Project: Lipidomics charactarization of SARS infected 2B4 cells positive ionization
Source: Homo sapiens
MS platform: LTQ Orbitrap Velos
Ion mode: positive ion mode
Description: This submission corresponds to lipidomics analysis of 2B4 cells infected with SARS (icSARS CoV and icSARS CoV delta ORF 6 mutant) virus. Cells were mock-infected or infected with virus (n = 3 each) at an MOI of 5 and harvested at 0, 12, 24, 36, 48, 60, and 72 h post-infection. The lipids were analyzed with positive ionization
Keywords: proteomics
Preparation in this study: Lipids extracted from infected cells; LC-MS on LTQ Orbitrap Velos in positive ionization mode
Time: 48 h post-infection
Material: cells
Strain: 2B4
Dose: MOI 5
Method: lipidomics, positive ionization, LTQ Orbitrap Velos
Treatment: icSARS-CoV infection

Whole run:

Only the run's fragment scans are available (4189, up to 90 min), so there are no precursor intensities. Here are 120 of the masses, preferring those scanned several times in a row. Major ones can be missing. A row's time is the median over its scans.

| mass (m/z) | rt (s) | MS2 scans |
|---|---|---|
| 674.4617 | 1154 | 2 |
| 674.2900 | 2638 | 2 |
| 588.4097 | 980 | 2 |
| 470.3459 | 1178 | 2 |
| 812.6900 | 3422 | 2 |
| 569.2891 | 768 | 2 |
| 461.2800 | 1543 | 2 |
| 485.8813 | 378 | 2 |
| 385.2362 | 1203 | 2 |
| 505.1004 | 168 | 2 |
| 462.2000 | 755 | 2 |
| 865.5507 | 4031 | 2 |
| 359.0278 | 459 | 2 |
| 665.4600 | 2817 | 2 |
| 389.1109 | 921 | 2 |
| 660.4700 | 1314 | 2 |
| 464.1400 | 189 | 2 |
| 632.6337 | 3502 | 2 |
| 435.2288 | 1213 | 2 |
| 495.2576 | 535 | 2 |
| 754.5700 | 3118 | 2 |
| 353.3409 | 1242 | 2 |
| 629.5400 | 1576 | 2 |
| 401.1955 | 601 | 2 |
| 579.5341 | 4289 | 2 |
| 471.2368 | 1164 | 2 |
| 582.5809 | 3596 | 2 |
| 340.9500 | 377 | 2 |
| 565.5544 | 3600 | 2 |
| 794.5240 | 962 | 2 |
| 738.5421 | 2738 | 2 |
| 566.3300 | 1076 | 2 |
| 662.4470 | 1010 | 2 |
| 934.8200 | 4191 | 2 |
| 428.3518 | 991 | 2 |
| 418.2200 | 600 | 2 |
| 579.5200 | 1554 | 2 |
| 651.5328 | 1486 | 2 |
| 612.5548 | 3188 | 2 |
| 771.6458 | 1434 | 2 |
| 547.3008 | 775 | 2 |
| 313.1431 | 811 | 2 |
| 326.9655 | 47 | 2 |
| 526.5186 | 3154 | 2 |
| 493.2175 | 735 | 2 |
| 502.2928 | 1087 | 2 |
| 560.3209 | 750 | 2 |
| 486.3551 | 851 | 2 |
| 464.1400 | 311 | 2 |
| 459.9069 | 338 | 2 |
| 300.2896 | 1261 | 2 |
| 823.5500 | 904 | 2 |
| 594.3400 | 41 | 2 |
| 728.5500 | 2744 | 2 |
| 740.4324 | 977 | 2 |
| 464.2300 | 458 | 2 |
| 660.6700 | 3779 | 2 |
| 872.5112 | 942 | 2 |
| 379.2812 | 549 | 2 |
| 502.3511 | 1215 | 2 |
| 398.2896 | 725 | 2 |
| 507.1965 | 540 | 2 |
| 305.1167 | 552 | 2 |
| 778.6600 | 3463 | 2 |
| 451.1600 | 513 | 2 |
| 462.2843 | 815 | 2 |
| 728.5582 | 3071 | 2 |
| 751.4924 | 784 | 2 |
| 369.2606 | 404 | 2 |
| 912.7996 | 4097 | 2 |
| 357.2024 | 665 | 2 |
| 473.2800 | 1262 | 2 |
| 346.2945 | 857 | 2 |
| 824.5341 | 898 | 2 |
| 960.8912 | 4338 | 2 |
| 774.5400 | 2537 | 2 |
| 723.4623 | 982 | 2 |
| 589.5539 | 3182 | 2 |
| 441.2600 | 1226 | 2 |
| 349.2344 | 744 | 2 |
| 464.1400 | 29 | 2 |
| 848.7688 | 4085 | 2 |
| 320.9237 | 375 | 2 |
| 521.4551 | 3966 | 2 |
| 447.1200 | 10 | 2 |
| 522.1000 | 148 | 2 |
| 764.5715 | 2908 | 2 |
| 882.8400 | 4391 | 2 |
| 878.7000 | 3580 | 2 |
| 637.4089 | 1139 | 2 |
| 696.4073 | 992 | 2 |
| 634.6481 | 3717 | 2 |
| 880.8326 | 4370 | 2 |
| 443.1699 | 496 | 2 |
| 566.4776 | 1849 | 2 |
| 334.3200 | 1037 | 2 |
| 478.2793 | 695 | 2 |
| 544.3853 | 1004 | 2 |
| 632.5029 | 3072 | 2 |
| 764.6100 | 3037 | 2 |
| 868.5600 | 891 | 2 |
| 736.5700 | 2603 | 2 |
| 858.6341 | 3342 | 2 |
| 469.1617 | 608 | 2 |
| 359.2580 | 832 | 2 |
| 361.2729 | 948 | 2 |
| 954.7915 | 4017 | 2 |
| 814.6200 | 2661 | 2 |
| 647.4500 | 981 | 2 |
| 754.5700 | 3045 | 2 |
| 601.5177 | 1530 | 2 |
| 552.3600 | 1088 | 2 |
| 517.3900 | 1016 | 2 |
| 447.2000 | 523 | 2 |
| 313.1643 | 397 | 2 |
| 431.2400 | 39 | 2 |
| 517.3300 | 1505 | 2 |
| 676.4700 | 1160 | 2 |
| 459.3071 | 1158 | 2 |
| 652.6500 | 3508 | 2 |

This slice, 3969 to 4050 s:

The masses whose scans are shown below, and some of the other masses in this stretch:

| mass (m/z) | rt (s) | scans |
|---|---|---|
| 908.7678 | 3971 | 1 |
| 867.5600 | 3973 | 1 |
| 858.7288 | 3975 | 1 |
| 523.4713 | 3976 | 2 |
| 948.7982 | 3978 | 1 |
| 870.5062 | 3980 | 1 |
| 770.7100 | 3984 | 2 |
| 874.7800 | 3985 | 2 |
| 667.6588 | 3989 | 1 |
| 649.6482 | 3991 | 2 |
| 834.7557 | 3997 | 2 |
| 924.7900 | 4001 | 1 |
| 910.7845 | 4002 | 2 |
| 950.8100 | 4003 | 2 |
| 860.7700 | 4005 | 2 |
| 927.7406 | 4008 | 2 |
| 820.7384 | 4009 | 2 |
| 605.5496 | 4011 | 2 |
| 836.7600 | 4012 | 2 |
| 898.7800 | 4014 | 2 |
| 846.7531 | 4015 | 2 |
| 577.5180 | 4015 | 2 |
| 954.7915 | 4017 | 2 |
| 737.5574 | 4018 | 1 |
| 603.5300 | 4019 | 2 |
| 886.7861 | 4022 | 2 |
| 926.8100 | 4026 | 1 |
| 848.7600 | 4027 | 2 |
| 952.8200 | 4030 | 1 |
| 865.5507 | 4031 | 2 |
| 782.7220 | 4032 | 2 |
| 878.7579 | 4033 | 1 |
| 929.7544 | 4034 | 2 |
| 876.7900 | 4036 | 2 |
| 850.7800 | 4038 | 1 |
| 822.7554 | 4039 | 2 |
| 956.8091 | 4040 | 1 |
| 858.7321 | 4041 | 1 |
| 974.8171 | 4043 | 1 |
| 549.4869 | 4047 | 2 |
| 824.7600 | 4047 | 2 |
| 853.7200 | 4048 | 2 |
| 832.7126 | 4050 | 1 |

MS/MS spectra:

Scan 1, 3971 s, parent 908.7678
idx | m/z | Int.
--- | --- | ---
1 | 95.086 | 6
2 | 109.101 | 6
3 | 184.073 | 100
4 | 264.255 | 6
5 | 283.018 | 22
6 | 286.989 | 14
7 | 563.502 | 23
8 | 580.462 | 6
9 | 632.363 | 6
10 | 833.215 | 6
By mass alone: 109.101 C8H13+, 95.086 C7H11+.

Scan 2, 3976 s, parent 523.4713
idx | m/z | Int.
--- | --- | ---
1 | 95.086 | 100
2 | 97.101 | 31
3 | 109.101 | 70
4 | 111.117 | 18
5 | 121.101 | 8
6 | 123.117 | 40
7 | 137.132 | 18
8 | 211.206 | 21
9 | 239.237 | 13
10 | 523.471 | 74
Ion formula probably C33H63O4+.
Peak assignments: 523.471: C33H63O4+ (precursor); 239.237: C16H31O+; 211.206: C14H27O+; 137.132: C10H17+; 123.117: C9H15+; 121.101: C9H13+; 111.117: C8H15+; 109.101: C8H13+; 97.101: C7H13+; 95.086: C7H11+

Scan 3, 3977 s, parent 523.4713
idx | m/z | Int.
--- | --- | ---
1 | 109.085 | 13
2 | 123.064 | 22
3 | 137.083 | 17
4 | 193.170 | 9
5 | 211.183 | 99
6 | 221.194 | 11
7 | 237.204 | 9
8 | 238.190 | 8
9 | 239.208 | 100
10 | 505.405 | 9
Ion formula C33H63O4+; adduct and structure open. This scan alone may not settle the call.

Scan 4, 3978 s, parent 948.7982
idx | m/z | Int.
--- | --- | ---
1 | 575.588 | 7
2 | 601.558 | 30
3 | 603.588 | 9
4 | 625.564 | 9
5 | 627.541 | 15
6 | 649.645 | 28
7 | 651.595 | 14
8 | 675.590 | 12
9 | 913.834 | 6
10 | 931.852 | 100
Ion formula probably C61H106NO6+. Some main peaks are unassigned, so the spectrum may be mixed.

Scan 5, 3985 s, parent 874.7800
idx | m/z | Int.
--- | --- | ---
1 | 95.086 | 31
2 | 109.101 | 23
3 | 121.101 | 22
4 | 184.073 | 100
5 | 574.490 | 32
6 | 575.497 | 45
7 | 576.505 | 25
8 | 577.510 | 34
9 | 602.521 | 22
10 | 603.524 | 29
By mass alone: 121.101 C9H13+, 109.101 C8H13+, 95.086 C7H11+.

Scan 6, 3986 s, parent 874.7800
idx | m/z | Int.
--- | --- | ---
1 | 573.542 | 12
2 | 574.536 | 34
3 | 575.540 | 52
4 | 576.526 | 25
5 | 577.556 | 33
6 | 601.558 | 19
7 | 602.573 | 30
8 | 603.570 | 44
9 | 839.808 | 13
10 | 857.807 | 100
Ion formula C55H104NO6+; adduct and structure open. This scan alone may not settle the call.
Peak assignments: 603.570: C40H75O3+; 602.573: C36H76NO5+; 601.558: C40H73O3+; 577.556: C38H73O3+; 575.540: C38H71O3+; 573.542: C35H73O5+

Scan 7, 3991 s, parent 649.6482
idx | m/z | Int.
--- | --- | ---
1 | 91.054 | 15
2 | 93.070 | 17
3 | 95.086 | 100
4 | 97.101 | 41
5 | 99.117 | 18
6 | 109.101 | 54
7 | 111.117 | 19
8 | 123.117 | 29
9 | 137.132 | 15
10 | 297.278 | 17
Ranked ion formulas (unconfirmed): C43H85O3+ 0.85. Top candidate: [M+H]+ of C43H84O3. Assuming C43H85O3+: fragment formulas: 297.278 C19H37O2+, 137.132 C10H17+, 123.117 C9H15+, 111.117 C8H15+, 109.101 C8H13+, 99.117 C7H15+, 97.101 C7H13+, 95.086 C7H11+, 93.070 C7H9+, 91.054 C7H7+.

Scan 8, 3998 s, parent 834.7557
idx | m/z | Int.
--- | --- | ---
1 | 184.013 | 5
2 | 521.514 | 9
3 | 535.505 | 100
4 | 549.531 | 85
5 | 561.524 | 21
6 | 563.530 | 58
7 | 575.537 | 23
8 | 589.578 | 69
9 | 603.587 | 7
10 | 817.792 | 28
Ion formula probably C52H100NO6+. This scan alone may not settle the call.

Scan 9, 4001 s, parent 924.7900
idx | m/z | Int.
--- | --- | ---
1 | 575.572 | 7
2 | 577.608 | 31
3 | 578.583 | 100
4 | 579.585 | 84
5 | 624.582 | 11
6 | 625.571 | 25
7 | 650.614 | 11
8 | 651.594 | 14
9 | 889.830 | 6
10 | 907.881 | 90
Ion formula probably C59H104NO6+. The selected precursor is its M+2 isotope peak.

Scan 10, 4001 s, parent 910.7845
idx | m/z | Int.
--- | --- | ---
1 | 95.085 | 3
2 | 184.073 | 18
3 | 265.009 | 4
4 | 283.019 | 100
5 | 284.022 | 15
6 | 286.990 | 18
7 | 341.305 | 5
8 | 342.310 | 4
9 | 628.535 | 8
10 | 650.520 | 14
Ion formula probably C58H104NO6+. Some main peaks are unassigned, so the spectrum may be mixed.

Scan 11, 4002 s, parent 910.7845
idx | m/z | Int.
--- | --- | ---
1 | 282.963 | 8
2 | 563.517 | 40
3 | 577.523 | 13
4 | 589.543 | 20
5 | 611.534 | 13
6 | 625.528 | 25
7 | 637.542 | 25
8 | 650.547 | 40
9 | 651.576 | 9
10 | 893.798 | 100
Ion formula probably C58H104NO6+. Class: Glycerolipids.
Peak assignments: 637.542: C39H73O6+; 577.523: C40H67NO+•; 563.517: C40H67O+

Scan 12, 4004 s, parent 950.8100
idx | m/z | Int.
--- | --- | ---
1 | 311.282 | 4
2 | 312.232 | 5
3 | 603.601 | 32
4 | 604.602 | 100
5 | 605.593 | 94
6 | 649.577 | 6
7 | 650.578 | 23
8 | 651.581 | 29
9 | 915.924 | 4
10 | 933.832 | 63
Ion formula probably C61H108NO6+. This scan alone may not settle the call.

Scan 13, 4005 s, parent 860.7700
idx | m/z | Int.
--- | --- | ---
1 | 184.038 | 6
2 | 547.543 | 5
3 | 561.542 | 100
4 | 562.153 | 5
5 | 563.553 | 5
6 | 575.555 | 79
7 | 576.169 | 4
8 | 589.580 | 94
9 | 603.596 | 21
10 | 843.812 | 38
Ion formula probably C54H102NO6+.

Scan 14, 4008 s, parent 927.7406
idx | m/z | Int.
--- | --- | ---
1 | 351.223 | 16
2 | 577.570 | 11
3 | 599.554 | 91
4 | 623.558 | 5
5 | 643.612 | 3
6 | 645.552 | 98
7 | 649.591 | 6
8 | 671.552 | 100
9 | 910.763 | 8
Ion formula C59H100NaO6+; adduct and structure open. This scan alone may not settle the call.

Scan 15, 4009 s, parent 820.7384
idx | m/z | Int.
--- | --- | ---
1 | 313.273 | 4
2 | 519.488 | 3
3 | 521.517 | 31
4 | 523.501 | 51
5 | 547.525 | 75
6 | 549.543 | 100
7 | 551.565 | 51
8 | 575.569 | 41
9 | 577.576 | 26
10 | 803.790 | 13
Ion formula probably C51H98NO6+. This scan alone may not settle the call.

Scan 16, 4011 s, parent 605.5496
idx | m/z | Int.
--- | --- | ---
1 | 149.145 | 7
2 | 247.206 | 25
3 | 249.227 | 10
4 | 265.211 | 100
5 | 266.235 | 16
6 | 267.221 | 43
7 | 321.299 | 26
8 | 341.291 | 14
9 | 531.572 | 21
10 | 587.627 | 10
Ion formula C39H73O4+; adduct and structure open. This scan alone may not settle the call. Some main peaks are unassigned, so the spectrum may be mixed.

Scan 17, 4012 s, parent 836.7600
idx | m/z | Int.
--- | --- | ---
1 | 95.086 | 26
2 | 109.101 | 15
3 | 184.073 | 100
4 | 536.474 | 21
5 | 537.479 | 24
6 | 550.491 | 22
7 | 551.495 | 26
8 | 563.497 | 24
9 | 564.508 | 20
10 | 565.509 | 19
By mass alone: 109.101 C8H13+, 95.086 C7H11+.

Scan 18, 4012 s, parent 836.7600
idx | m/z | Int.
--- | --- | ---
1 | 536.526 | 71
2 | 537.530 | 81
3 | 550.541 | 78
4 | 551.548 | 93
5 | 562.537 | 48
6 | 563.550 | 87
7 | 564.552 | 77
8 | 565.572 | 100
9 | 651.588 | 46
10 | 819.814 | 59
Ion formula probably C52H100NO6+. The selected precursor is its M+2 isotope peak.

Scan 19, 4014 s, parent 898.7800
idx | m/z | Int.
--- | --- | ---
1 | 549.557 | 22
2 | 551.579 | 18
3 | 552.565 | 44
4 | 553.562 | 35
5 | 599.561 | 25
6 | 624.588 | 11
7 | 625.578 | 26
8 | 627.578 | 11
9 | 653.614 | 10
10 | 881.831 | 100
Ion formula probably C57H104NO6+. This scan alone may not settle the call.

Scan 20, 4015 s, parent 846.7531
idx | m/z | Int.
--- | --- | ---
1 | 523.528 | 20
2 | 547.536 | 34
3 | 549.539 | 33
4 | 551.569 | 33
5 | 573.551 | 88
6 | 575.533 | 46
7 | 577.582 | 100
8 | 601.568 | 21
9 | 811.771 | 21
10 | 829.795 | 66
Ion formula probably C53H100NO6+. This scan alone may not settle the call.

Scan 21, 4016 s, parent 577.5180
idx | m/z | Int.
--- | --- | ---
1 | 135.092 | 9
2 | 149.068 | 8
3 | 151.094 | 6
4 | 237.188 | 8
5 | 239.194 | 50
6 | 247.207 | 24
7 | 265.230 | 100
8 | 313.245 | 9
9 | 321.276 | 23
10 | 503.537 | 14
Ion formula C37H69O4+; adduct and structure open. This scan alone may not settle the call. Some main peaks are unassigned, so the spectrum may be mixed.

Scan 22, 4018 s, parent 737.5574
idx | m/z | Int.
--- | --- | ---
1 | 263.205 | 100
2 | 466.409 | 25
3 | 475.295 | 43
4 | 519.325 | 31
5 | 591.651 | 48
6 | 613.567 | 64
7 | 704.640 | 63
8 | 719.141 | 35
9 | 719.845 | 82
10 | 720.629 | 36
Ion formula probably C42H78N2O6P+. This scan alone may not settle the call. Some main peaks are unassigned, so the spectrum may be mixed.

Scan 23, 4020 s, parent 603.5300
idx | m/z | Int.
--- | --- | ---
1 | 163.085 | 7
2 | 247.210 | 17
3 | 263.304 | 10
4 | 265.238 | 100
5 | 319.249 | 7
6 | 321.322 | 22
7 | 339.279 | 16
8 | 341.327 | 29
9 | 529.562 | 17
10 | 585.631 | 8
Ion formula C39H71O4+; adduct and structure open. This scan alone may not settle the call. Some main peaks are unassigned, so the spectrum may be mixed.

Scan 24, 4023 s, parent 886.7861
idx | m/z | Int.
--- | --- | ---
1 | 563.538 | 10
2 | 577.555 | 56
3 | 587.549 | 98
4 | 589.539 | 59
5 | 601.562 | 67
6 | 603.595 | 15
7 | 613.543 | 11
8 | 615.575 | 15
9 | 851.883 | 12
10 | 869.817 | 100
Ion formula probably C56H104NO6+. This scan alone may not settle the call.
Peak assignments: 589.539: C35H73O6+; 577.555: C38H73O3+; 563.538: C37H71O3+

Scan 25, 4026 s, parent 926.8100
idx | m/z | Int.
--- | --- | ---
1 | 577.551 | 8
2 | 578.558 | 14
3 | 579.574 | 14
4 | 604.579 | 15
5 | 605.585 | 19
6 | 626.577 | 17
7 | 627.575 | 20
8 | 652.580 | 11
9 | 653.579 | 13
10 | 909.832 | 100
Ion formula probably C59H108NO6+. This scan alone may not settle the call.

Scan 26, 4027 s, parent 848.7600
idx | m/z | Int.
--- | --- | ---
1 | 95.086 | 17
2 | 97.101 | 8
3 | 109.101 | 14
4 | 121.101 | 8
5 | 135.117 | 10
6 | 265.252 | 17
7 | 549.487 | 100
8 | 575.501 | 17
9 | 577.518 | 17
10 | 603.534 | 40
Ion formula probably C53H100NO6+.

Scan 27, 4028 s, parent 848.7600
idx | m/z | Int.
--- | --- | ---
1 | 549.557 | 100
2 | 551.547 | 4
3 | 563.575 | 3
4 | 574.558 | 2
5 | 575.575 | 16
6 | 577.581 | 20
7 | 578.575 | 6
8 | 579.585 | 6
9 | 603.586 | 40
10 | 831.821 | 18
Ion formula probably C53H100NO6+. The selected precursor is its M+2 isotope peak.

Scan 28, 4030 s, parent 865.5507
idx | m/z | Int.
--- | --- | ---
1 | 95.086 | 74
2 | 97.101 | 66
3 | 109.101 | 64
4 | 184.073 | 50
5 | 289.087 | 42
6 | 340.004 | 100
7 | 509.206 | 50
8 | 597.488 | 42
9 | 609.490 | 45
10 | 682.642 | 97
By mass alone: 109.101 C8H13+, 97.101 C7H13+, 95.086 C7H11+.

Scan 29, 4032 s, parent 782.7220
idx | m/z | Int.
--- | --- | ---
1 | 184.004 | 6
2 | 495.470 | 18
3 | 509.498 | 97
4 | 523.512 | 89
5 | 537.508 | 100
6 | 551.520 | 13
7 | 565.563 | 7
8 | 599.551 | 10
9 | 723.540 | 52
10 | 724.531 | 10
Ion formula C48H96NO6+; adduct and structure open. This scan alone may not settle the call.

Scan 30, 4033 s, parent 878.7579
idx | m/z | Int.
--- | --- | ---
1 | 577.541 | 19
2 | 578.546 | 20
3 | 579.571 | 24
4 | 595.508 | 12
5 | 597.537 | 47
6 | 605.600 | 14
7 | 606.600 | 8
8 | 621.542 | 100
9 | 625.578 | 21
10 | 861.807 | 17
Ion formula probably C57H100NO5+.
Peak assignments: 625.578: C39H77O5+; 621.542: C39H73O5+; 605.600: C44H77+; 595.508: C40H67O3+; 579.571: C38H75O3+

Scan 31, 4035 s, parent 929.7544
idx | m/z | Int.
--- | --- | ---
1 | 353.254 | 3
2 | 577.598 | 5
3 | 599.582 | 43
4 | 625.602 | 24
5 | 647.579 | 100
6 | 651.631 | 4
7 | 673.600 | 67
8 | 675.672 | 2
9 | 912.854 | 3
Ion formula C59H102NaO6+; adduct and structure open. This scan alone may not settle the call.

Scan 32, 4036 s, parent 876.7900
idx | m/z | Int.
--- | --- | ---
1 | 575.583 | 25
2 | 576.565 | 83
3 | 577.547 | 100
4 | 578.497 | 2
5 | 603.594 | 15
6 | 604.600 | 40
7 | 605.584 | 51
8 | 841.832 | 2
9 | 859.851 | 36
Ion formula probably C55H104NO6+. The selected precursor is its M+2 isotope peak.

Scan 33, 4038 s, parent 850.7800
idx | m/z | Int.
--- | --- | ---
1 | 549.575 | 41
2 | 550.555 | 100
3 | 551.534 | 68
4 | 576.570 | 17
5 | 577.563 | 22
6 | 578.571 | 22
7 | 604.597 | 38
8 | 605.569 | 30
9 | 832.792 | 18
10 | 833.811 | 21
Ion formula probably C53H102NO6+. The selected precursor is its M+2 isotope peak.

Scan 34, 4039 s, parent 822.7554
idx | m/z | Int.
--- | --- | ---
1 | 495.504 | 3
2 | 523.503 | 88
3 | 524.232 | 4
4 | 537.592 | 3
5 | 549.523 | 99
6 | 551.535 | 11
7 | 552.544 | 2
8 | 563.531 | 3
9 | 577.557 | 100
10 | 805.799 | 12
Ion formula probably C51H100NO6+.
Peak assignments: 577.557: C38H73O3+; 549.523: C36H69O3+

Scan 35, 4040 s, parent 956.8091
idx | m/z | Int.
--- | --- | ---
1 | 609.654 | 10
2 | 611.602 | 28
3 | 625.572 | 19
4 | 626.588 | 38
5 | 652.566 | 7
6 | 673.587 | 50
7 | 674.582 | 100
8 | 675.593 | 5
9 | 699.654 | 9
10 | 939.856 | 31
Ion formula probably C63H106NO5+. This scan alone may not settle the call.
Peak assignments: 674.582: C43H78O5+•; 652.566: C43H74NO3+; 626.588: C42H76NO2+; 625.572: C46H73+; 611.602: C42H77NO+•; 609.654: C41H85O2+

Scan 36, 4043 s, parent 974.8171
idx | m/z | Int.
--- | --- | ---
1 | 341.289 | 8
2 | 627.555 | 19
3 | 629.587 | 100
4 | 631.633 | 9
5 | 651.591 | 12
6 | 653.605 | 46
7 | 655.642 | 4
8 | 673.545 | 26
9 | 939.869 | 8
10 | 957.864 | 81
Ion formula C63H108NO6+; adduct and structure open. Class: Glycerolipids.
Peak assignments: 673.545: C45H71NO3+•; 651.591: C41H79O5+; 629.587: C42H77O3+; 627.555: C38H75O6+

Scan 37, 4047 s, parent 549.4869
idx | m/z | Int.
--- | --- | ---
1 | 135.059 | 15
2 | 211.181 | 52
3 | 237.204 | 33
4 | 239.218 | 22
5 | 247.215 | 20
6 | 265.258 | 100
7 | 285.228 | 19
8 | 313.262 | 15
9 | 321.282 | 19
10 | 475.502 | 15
Ion formula C35H65O4+; adduct and structure open. This scan alone may not settle the call. Some main peaks are unassigned, so the spectrum may be mixed.

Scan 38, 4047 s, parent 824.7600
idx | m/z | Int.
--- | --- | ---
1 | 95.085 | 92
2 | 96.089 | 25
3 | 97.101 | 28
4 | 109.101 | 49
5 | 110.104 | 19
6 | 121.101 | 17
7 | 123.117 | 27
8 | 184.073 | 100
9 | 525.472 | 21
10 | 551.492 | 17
By mass alone: 123.117 C9H15+, 121.101 C9H13+, 109.101 C8H13+, 97.101 C7H13+, 95.085 C7H11+.

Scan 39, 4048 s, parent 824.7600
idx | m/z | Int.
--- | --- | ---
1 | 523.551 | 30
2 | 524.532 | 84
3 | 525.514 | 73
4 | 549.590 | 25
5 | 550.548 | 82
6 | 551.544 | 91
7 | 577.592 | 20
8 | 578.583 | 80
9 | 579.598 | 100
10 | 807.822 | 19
Ion formula C51H100NO6+; adduct and structure open. The selected precursor is its M+2 isotope peak.

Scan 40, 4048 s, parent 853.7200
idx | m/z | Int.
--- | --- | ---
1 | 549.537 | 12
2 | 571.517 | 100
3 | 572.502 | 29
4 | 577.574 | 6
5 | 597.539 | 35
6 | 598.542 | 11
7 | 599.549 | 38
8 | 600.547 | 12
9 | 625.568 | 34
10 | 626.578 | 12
Ion formula C53H98NaO6+; adduct and structure open. This scan alone may not settle the call.

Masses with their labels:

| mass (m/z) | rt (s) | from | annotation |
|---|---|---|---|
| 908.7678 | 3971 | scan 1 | unlabelled |
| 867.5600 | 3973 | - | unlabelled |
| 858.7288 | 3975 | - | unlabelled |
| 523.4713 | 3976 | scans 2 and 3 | tentatively C33H63O4+ |
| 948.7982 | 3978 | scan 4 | tentatively C61H106NO6+ (the spectrum may be mixed) |
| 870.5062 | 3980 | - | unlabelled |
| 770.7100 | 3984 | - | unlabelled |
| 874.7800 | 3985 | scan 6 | probably C55H104NO6+ |
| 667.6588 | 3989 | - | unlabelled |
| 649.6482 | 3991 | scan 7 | unlabelled |
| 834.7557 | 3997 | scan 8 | tentatively C52H100NO6+ |
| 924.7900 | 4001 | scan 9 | perhaps an isotope peak of C59H104NO6+ |
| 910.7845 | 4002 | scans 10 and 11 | tentatively C58H104NO6+ (the spectrum may be mixed) |
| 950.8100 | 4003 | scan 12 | tentatively C61H108NO6+ |
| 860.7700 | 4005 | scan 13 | tentatively C54H102NO6+ |
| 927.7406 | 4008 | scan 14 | probably C59H100NaO6+ |
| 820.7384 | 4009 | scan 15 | tentatively C51H98NO6+ |
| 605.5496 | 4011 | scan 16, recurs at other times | probably C39H73O4+ (the spectrum may be mixed) (perhaps background, or a peak's tail) |
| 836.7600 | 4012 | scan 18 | perhaps an isotope peak of C52H100NO6+ |
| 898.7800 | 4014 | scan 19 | tentatively C57H104NO6+ |
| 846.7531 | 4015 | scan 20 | tentatively C53H100NO6+ |
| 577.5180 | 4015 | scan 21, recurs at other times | probably C37H69O4+ (the spectrum may be mixed) (perhaps background, or a peak's tail) |
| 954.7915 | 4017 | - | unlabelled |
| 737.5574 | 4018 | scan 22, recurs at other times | tentatively C42H78N2O6P+ (the spectrum may be mixed) (perhaps background, or a peak's tail) |
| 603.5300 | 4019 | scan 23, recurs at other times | probably C39H71O4+ (the spectrum may be mixed) (perhaps background, or a peak's tail) |
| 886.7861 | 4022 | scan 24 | tentatively C56H104NO6+ |
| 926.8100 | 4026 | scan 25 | tentatively C59H108NO6+ |
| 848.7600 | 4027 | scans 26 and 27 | perhaps an isotope peak of C53H100NO6+ |
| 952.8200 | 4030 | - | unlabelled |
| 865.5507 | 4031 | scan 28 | unlabelled |
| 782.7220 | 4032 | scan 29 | probably C48H96NO6+ |
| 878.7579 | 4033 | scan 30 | tentatively C57H100NO5+ |
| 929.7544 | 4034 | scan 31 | probably C59H102NaO6+ |
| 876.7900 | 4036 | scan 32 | perhaps an isotope peak of C55H104NO6+ |
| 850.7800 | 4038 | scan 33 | perhaps an isotope peak of C53H102NO6+ |
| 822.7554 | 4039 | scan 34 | tentatively C51H100NO6+ |
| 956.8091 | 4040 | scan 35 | tentatively C63H106NO5+ |
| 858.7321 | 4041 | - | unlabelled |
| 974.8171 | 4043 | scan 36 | C63H108NO6+ |
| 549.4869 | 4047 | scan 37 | probably C35H65O4+ (the spectrum may be mixed) |
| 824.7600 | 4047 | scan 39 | perhaps an isotope peak of C51H100NO6+ |
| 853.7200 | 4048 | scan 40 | probably C53H98NaO6+ |
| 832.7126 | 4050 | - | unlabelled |